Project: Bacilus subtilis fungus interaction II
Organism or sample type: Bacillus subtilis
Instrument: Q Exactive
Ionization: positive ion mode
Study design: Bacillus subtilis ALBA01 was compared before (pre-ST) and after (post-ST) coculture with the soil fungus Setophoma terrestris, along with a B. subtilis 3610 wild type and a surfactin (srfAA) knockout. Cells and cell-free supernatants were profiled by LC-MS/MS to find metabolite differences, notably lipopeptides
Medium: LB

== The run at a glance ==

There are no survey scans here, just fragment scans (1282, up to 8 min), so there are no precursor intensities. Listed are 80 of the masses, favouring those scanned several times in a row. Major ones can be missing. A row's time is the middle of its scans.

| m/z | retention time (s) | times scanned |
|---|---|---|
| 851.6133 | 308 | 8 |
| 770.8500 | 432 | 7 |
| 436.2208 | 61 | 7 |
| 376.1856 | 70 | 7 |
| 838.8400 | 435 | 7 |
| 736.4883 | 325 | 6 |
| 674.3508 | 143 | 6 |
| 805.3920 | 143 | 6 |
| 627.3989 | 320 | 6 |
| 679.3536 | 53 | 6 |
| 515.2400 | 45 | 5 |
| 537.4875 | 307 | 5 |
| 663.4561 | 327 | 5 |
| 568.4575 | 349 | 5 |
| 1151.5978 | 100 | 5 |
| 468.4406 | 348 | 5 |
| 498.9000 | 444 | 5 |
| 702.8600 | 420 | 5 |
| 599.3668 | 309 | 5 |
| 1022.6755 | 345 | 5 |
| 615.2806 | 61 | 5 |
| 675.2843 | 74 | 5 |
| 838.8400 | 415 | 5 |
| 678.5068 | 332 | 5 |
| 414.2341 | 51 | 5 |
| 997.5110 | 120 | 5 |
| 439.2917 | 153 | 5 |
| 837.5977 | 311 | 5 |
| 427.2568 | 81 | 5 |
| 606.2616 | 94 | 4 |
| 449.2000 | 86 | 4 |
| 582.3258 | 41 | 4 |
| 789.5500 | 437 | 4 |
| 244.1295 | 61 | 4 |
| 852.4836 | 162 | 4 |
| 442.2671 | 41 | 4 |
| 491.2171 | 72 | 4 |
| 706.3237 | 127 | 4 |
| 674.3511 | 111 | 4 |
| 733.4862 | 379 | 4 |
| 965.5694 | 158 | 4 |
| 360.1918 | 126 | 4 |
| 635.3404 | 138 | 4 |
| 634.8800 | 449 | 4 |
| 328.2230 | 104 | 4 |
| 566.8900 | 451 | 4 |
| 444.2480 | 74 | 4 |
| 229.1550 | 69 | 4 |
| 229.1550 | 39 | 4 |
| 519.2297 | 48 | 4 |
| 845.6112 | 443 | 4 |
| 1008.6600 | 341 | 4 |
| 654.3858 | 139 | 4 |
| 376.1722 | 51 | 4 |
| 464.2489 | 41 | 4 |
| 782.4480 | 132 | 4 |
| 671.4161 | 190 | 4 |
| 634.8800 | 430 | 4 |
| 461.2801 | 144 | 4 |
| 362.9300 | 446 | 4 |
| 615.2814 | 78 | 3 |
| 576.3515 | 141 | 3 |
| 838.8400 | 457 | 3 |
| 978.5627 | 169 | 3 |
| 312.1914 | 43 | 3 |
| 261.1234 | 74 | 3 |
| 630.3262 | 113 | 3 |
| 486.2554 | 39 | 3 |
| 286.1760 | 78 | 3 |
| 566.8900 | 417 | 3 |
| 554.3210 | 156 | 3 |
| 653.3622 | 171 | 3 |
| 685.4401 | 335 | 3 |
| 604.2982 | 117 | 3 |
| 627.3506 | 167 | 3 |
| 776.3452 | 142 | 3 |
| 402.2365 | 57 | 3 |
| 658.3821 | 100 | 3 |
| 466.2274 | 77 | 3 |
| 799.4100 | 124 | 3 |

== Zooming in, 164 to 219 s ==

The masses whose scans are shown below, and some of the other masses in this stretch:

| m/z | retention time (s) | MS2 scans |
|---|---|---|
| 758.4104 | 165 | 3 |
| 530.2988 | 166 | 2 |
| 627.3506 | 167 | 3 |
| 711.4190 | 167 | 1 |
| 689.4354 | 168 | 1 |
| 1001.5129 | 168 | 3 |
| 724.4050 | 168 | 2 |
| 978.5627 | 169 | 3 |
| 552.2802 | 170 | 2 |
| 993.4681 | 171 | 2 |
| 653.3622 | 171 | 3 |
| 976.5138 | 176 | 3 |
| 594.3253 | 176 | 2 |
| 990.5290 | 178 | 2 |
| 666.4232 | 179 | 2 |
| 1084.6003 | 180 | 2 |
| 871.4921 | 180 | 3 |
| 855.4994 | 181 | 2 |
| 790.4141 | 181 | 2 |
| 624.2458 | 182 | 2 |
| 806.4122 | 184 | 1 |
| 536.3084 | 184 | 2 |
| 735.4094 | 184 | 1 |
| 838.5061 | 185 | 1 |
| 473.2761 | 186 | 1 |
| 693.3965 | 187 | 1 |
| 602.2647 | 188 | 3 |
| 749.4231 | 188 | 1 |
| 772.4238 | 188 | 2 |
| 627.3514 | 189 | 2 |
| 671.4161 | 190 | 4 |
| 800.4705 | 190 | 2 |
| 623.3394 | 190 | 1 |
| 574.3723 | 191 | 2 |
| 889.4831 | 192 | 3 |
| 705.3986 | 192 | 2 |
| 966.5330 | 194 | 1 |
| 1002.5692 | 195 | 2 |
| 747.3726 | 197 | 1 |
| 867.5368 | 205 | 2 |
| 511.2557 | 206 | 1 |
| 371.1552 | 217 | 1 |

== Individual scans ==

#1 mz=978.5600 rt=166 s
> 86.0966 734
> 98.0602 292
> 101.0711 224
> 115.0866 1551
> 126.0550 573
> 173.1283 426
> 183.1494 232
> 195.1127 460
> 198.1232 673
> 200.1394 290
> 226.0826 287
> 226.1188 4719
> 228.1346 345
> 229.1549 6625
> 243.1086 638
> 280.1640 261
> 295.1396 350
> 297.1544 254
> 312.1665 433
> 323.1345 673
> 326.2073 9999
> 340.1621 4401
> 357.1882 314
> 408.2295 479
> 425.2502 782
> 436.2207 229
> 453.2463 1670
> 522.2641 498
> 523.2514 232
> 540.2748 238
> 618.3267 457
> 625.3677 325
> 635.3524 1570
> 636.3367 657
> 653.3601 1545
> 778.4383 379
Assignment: Ion C45H76N11O13+, likely [M+H]+ of C45H75N11O13; structure open. (p = 0.76).
Fragment ions:
86.0966 C5H12N+
115.0866 C5H11N2O+
126.0550 C6H8NO2+
173.1283 C8H17N2O2+
195.1127 C10H15N2O2+
198.1232 C9H16N3O2+
226.1188 C10H16N3O3+
229.1549 C11H21N2O3+
326.2073 C16H28N3O4+
408.2295 C24H30N3O3+

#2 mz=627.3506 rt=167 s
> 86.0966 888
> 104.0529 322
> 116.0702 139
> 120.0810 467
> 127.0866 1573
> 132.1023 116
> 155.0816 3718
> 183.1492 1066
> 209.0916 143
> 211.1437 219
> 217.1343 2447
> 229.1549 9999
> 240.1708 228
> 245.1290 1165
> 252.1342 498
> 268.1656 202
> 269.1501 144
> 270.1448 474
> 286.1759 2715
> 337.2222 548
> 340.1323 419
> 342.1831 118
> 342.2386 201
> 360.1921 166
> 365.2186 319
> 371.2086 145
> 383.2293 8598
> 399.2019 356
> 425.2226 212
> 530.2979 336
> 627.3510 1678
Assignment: Likely Isoleucine, L-prolyl-phenylalanyl-prolylglycyl-prolyl-, CCC(C)C(NC(=O)C1CCCN1C(=O)CNC(=O)C1CCCN1C(=O)C(Cc1ccccc1)NC(=O)C1CCCN1)C(=O)O or a close isomer (C32H46N6O7, [M+H]+). (p = 0.72).
Fragment ions:
86.0966 C5H12N+
120.0810 C8H10N+
127.0866 C6H11N2O+
155.0816 C7H11N2O2+
183.1492 C10H19N2O+
217.1343 C13H17N2O+
229.1549 C11H21N2O3+
245.1290 C14H17N2O2+
252.1342 C12H18N3O3+
270.1448 C12H20N3O4+
286.1759 C13H24N3O4+
337.2222 C16H33O7+
383.2293 C18H31N4O5+
627.3510 C32H47N6O7+ (precursor)

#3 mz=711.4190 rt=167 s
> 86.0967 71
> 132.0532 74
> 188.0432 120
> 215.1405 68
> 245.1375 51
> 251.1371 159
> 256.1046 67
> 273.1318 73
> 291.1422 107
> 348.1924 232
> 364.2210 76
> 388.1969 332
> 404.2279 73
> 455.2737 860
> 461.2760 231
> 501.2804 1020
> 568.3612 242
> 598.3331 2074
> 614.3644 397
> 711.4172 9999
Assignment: Ion C34H56N8NaO7+, likely [M+Na]+ of C34H56N8O7; structure open. (p = 0.97).
Fragment ions:
188.0432 C7H7N3NaO2+
711.4172 C34H56N8NaO7+ (precursor)
Possible structures for C34H56N8O7 [M+Na]+ (probability):
CC(C)CC(NC(=O)C1CCCN1C(=O)C(CC(C)C)NC(=O)C1CCCN1C(=O)C(CC(C)C)NC(=O)C(N)Cc1cnc[nH]1)C(=O)O (0.27)
none of these (0.73)

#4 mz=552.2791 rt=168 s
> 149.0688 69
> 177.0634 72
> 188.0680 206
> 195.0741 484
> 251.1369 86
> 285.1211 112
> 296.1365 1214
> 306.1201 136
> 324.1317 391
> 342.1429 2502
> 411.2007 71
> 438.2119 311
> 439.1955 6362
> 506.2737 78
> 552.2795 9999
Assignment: Tentatively CC(C)CC(NC(=O)C1CCCN1C(=O)C(Cc1ccccc1)NC(=O)C1CCCN1C(=O)CN)C(=O)O or a related isomer (C27H39N5O6, [M+Na]+). (p = 0.52).
Fragment ions:
195.0741 C7H12N2NaO3+
342.1429 C16H21N3NaO4+
438.2119 C21H29N5NaO4+
439.1955 C21H28N4NaO5+
552.2795 C27H39N5NaO6+ (precursor)

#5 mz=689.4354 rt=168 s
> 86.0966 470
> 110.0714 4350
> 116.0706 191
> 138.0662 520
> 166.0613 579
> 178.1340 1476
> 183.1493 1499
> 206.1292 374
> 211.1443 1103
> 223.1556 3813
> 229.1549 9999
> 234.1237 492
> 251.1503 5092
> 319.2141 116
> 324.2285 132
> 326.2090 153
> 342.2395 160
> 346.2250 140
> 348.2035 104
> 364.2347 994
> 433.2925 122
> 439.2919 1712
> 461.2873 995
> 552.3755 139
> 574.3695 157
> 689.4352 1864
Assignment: Appears at about the same time as scan 3, and the two masses fit one molecule, C34H56N8O7, as [M+Na]+ there and [M+H]+ here. Tentatively CC(C)CC(N)C(=O)NC(Cc1cnc[nH]1)C(=O)NC(CC(C)C)C(=O)N1CCCC1C(=O)NC(CC(C)C)C(=O)N1CCCC1C(=O)O or a related isomer (C34H56N8O7, [M+H]+). (p = 0.52).
Fragment ions:
86.0966 C5H12N+
110.0714 C5H8N3+
138.0662 C6H8N3O+
166.0613 C7H8N3O2+
178.1340 C10H16N3+
183.1493 C10H19N2O+
211.1443 C11H19N2O2+
223.1556 C11H19N4O+
229.1549 C11H21N2O3+
234.1237 C12H16N3O2+
461.2873 C23H37N6O4+
689.4352 C34H57N8O7+ (precursor)
Possible structures for C34H56N8O7 [M+H]+ (probability):
CC(C)CC(N)C(=O)NC(Cc1cnc[nH]1)C(=O)NC(CC(C)C)C(=O)N1CCCC1C(=O)NC(CC(C)C)C(=O)N1CCCC1C(=O)O (0.37)
none of these (0.63)

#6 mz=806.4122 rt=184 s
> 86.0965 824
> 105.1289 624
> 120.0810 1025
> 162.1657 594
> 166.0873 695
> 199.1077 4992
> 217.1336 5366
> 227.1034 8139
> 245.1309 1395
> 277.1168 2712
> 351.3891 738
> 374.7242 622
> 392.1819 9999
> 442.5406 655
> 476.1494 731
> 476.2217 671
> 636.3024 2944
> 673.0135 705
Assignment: Ion C41H56N7O10+, likely [M+H]+ of C41H55N7O10; structure open. (p = 0.98).
Fragment ions:
86.0965 C5H12N+
120.0810 C8H10N+
166.0873 C9H12NO2+
199.1077 C9H15N2O3+
217.1336 C13H17N2O+
476.2217 C32H30NO3+

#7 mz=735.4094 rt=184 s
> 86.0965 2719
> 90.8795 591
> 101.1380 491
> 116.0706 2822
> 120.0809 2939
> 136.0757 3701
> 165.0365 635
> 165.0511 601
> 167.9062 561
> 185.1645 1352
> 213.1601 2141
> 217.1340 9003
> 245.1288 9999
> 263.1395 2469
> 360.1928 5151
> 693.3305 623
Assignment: Tentatively CC(C)CC(N)C(=O)NC(C(=O)NC(Cc1ccc(O)cc1)C(=O)N1CCCC1C(=O)NC(Cc1ccccc1)C(=O)N1CCCC1C(=O)O)C(C)C or a related isomer (C39H54N6O8, [M+H]+). (p = 0.50).
Fragment ions:
86.0965 C5H12N+
116.0706 C5H10NO2+
120.0809 C8H10N+
136.0757 C8H10NO+
165.0511 C4H9N2O5+
185.1645 C10H21N2O+
213.1601 C11H21N2O2+
217.1340 C13H17N2O+
245.1288 C14H17N2O2+
263.1395 C14H19N2O3+
360.1928 C19H26N3O4+

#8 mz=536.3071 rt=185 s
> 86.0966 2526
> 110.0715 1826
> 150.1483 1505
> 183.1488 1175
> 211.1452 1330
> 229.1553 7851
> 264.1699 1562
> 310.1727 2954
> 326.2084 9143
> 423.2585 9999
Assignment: Tentative composition C26H42N5O7+. (p = 0.68).
Fragment ions:
86.0966 C5H12N+
110.0715 C5H8N3+
183.1488 C10H19N2O+
211.1452 C11H19N2O2+
229.1553 C11H21N2O3+
264.1699 C14H22N3O2+
310.1727 C10H24N5O6+
326.2084 C16H28N3O4+

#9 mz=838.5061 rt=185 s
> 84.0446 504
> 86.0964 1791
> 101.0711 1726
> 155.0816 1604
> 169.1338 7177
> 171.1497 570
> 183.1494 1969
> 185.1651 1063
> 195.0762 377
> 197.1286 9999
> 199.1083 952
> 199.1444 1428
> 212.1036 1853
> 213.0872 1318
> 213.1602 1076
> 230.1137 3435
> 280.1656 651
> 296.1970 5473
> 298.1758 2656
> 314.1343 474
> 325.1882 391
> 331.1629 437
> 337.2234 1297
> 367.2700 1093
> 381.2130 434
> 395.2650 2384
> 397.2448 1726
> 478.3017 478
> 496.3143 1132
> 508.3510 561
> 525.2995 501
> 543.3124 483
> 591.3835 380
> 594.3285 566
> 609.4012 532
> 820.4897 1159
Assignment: Small ions: 171.1497 C9H19N2O+, 169.1338 C9H17N2O+, 155.0816 C7H11N2O2+, 101.0711 C4H9N2O+, 86.0964 C5H12N+, 84.0446 C4H6NO+.

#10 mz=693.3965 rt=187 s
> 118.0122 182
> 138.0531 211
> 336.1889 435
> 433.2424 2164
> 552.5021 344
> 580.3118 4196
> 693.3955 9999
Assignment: Ion C35H54N6NaO7+, likely [M+Na]+ of C35H54N6O7; structure open. (p = 0.97).
Fragment ions:
138.0531 C5H9NNaO2+
693.3955 C35H54N6NaO7+ (precursor)
Possible structures for C35H54N6O7 [M+Na]+ (probability):
CC(C)CC(NC(=O)C(Cc1ccccc1)NC(=O)C1CCCN1C(=O)C1CCCN1C(=O)C(NC(=O)C(N)C(C)C)C(C)C)C(=O)O (0.45)
CCC(C)C(NC(=O)C(Cc1ccccc1)NC(=O)C1CCCN1C(=O)C1CCCN1C(=O)C(NC(=O)C(N)C(C)C)C(C)C)C(=O)O (in silico) (0.05)
none of these (0.50)

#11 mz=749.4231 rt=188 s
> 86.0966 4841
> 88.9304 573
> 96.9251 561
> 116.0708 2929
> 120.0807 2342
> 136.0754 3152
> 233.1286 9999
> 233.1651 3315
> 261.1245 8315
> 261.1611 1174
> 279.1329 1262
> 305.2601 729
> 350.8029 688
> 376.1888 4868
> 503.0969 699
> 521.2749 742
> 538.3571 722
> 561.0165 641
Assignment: Ion C40H57N6O8+, likely [M+H]+ of C40H56N6O8; structure open. (p = 0.95). Class: Polypeptides.
Fragment ions:
86.0966 C5H12N+
116.0708 C5H10NO2+
120.0807 C8H10N+
136.0754 C8H10NO+
233.1286 C13H17N2O2+
233.1651 C14H21N2O+
261.1245 C14H17N2O3+
261.1611 C15H21N2O2+
279.1329 C12H17N5O3+•
305.2601 C19H33N2O+
521.2749 C29H37N4O5+

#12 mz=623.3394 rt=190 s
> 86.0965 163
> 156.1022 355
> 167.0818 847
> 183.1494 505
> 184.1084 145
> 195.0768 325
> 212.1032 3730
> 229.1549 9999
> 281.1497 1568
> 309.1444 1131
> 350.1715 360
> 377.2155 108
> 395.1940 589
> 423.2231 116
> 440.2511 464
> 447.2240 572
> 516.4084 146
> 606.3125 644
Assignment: Ion C29H47N6O9+, likely [M+H]+ of C29H46N6O9; structure open. (p = 0.98).
Fragment ions:
167.0818 C8H11N2O2+
183.1494 C10H19N2O+
212.1032 C9H14N3O3+
229.1549 C11H21N2O3+
281.1497 C14H21N2O4+
309.1444 C15H21N2O5+
395.1940 C18H27N4O6+
440.2511 C20H34N5O6+
447.2240 C22H31N4O6+
606.3125 C29H44N5O9+

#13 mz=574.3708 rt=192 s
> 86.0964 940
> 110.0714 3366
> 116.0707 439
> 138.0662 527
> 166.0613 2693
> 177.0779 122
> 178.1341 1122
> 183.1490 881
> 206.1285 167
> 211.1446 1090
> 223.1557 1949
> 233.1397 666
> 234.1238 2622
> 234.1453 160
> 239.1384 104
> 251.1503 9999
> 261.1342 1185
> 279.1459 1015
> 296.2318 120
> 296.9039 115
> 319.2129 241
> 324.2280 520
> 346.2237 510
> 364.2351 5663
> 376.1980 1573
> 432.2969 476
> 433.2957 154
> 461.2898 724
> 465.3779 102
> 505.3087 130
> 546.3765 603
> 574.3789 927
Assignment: Ion C29H48N7O5+, likely [M+H]+ of C29H47N7O5; structure open. (p = 0.90). Class: Carboxylic acids and derivatives.
Fragment ions:
86.0964 C5H12N+
110.0714 C5H8N3+
116.0707 C5H10NO2+
138.0662 C6H8N3O+
166.0613 C7H8N3O2+
178.1341 C10H16N3+
183.1490 C10H19N2O+
211.1446 C11H19N2O2+
223.1557 C11H19N4O+
234.1238 C12H16N3O2+
251.1503 C12H19N4O2+
261.1342 C13H17N4O2+
279.1459 C13H19N4O3+
324.2280 C17H30N3O3+
346.2237 C18H28N5O2+
364.2351 C18H30N5O3+
376.1980 C18H26N5O4+
432.2969 C23H38N5O3+
546.3765 C28H48N7O4+

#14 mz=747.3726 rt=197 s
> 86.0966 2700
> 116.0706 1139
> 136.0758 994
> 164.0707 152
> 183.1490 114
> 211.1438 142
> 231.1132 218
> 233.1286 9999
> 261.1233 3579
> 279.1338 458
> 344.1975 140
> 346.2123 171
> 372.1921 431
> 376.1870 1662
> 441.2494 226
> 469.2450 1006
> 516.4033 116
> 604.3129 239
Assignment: Ion C39H51N6O9+, likely [M+H]+ of C39H50N6O9; structure open. (p = 0.97).
Fragment ions:
86.0966 C5H12N+
116.0706 C5H10NO2+
136.0758 C8H10NO+
233.1286 C13H17N2O2+
261.1233 C14H17N2O3+
279.1338 C14H19N2O4+
372.1921 C20H26N3O4+
376.1870 C19H26N3O5+
Possible structures for C39H50N6O9 [M+H]+ (probability):
CC(C)CC(NC(=O)C(Cc1ccccc1)NC(=O)C1CCC(=O)N1)C(=O)N1CCCC1C(=O)NC(Cc1ccc(O)cc1)C(=O)N1CCCC1C(=O)O (in silico) (0.18)
none of these (0.82)

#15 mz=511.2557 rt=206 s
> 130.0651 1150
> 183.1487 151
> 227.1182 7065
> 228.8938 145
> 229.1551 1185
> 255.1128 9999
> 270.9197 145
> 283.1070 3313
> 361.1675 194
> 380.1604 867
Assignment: Ion C27H35N4O6+, likely [M+H]+ of C27H34N4O6; structure open. (p = 0.95).
Fragment ions:
130.0651 C9H8N+
227.1182 C14H15N2O+
229.1551 C11H21N2O3+
255.1128 C15H15N2O2+
283.1070 C16H15N2O3+
380.1604 C21H22N3O4+

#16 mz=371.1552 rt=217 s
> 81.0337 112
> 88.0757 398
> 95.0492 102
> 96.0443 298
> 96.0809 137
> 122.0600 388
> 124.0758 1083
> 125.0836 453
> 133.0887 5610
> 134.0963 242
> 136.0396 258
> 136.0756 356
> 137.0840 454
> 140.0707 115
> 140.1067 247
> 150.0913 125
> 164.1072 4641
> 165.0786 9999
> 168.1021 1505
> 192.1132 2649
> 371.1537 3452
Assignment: Tentative composition C19H23N4O2S+. (p = 0.81).
Fragment ions:
124.0758 C7H10NO+
164.1072 C10H14NO+
165.0786 C9H11NO2+•
168.1021 C9H14NO2+
192.1132 C10H14N3O+
371.1537 C19H23N4O2S+ (precursor)

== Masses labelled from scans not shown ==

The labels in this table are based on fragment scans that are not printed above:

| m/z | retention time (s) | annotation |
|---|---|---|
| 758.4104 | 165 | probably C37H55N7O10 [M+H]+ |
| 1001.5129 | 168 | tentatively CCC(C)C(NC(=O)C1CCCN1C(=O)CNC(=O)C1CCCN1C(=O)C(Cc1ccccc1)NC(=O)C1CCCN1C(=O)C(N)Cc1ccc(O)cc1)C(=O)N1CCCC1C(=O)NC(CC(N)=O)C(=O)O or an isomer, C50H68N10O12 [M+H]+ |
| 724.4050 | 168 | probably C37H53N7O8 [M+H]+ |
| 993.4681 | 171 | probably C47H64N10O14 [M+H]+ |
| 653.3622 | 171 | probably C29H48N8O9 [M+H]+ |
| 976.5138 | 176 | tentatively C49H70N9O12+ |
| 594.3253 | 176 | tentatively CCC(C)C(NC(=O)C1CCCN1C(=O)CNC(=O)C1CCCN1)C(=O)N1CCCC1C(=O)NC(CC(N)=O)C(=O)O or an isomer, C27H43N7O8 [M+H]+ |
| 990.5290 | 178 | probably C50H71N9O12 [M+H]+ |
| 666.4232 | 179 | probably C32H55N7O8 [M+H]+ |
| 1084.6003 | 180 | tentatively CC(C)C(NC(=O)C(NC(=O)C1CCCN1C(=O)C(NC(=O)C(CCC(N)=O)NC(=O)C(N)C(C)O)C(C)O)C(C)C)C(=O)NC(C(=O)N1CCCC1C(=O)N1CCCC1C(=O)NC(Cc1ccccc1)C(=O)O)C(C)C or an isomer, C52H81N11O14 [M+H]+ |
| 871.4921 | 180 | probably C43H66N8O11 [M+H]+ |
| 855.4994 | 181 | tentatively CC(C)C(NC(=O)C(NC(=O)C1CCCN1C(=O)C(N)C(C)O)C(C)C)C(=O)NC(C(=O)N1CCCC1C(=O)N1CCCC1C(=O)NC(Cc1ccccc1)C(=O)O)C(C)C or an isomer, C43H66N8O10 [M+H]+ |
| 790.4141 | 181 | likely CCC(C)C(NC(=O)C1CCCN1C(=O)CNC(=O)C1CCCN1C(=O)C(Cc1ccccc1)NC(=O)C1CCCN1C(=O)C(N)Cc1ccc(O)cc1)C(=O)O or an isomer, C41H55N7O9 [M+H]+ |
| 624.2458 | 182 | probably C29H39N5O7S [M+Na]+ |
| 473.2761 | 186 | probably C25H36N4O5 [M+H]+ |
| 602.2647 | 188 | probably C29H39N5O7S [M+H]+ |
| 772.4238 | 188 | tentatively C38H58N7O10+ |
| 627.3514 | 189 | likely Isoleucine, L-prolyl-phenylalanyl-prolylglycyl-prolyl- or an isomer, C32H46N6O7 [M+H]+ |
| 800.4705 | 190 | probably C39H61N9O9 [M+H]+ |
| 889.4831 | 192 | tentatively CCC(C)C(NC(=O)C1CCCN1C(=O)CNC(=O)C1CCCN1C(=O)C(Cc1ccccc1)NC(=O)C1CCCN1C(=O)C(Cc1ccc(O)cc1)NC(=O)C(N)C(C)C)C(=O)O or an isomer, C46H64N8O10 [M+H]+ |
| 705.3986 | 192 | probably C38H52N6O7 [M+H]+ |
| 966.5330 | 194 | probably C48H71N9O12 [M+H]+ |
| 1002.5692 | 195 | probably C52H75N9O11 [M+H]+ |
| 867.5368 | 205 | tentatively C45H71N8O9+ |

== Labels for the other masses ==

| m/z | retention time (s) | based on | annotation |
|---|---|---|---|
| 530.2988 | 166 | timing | probably [M+H]+ of the molecule that gives 552.2802 (C27H39N5O6) |
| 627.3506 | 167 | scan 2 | likely Isoleucine, L-prolyl-phenylalanyl-prolylglycyl-prolyl- or an isomer, C32H46N6O7 [M+H]+ |
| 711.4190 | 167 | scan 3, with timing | probably [M+Na]+ of the molecule that gives 689.4354 (C34H56N8O7) |
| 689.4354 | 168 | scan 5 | tentatively CC(C)CC(N)C(=O)NC(Cc1cnc[nH]1)C(=O)NC(CC(C)C)C(=O)N1CCCC1C(=O)NC(CC(C)C)C(=O)N1CCCC1C(=O)O or an isomer, C34H56N8O7 [M+H]+ |
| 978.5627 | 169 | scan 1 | probably C45H75N11O13 [M+H]+ |
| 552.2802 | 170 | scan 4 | tentatively CC(C)CC(NC(=O)C1CCCN1C(=O)C(Cc1ccccc1)NC(=O)C1CCCN1C(=O)CN)C(=O)O or an isomer, C27H39N5O6 [M+Na]+ |
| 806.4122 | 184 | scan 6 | probably C41H55N7O10 [M+H]+ |
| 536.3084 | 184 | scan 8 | tentatively C26H42N5O7+ |
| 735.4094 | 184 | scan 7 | tentatively CC(C)CC(N)C(=O)NC(C(=O)NC(Cc1ccc(O)cc1)C(=O)N1CCCC1C(=O)NC(Cc1ccccc1)C(=O)N1CCCC1C(=O)O)C(C)C or an isomer, C39H54N6O8 [M+H]+ |
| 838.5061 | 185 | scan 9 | unknown |
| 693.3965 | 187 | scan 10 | probably C35H54N6O7 [M+Na]+ |
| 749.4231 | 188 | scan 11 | probably C40H56N6O8 [M+H]+ |
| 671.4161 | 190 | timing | probably [M+H]+ of the molecule that gives 693.3965 (C35H54N6O7) |
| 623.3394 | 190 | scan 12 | probably C29H46N6O9 [M+H]+ |
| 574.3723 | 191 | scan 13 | probably C29H47N7O5 [M+H]+ |
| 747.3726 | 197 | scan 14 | probably C39H50N6O9 [M+H]+ |
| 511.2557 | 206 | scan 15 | probably C27H34N4O6 [M+H]+ |
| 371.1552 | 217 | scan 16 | tentatively C19H23N4O2S+ |

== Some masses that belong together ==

- At 168 s, 2 masses probably come from one molecule, tentatively CC(C)CC(N)C(=O)NC(Cc1cnc[nH]1)C(=O)NC(CC(C)C)C(=O)N1CCCC1C(=O)NC(CC(C)C)C(=O)N1CCCC1C(=O)O or an isomer (C34H56N8O7): 689.4354 [M+H]+ and 711.4190 [M+Na]+.
- At 170 s, 2 masses probably come from one molecule, tentatively CC(C)CC(NC(=O)C1CCCN1C(=O)C(Cc1ccccc1)NC(=O)C1CCCN1C(=O)CN)C(=O)O or an isomer (C27H39N5O6): 552.2802 [M+Na]+ and 530.2988 [M+H]+.
- At 187 s, 2 masses probably come from one molecule, C35H54N6O7: 693.3965 [M+Na]+ and 671.4161 [M+H]+.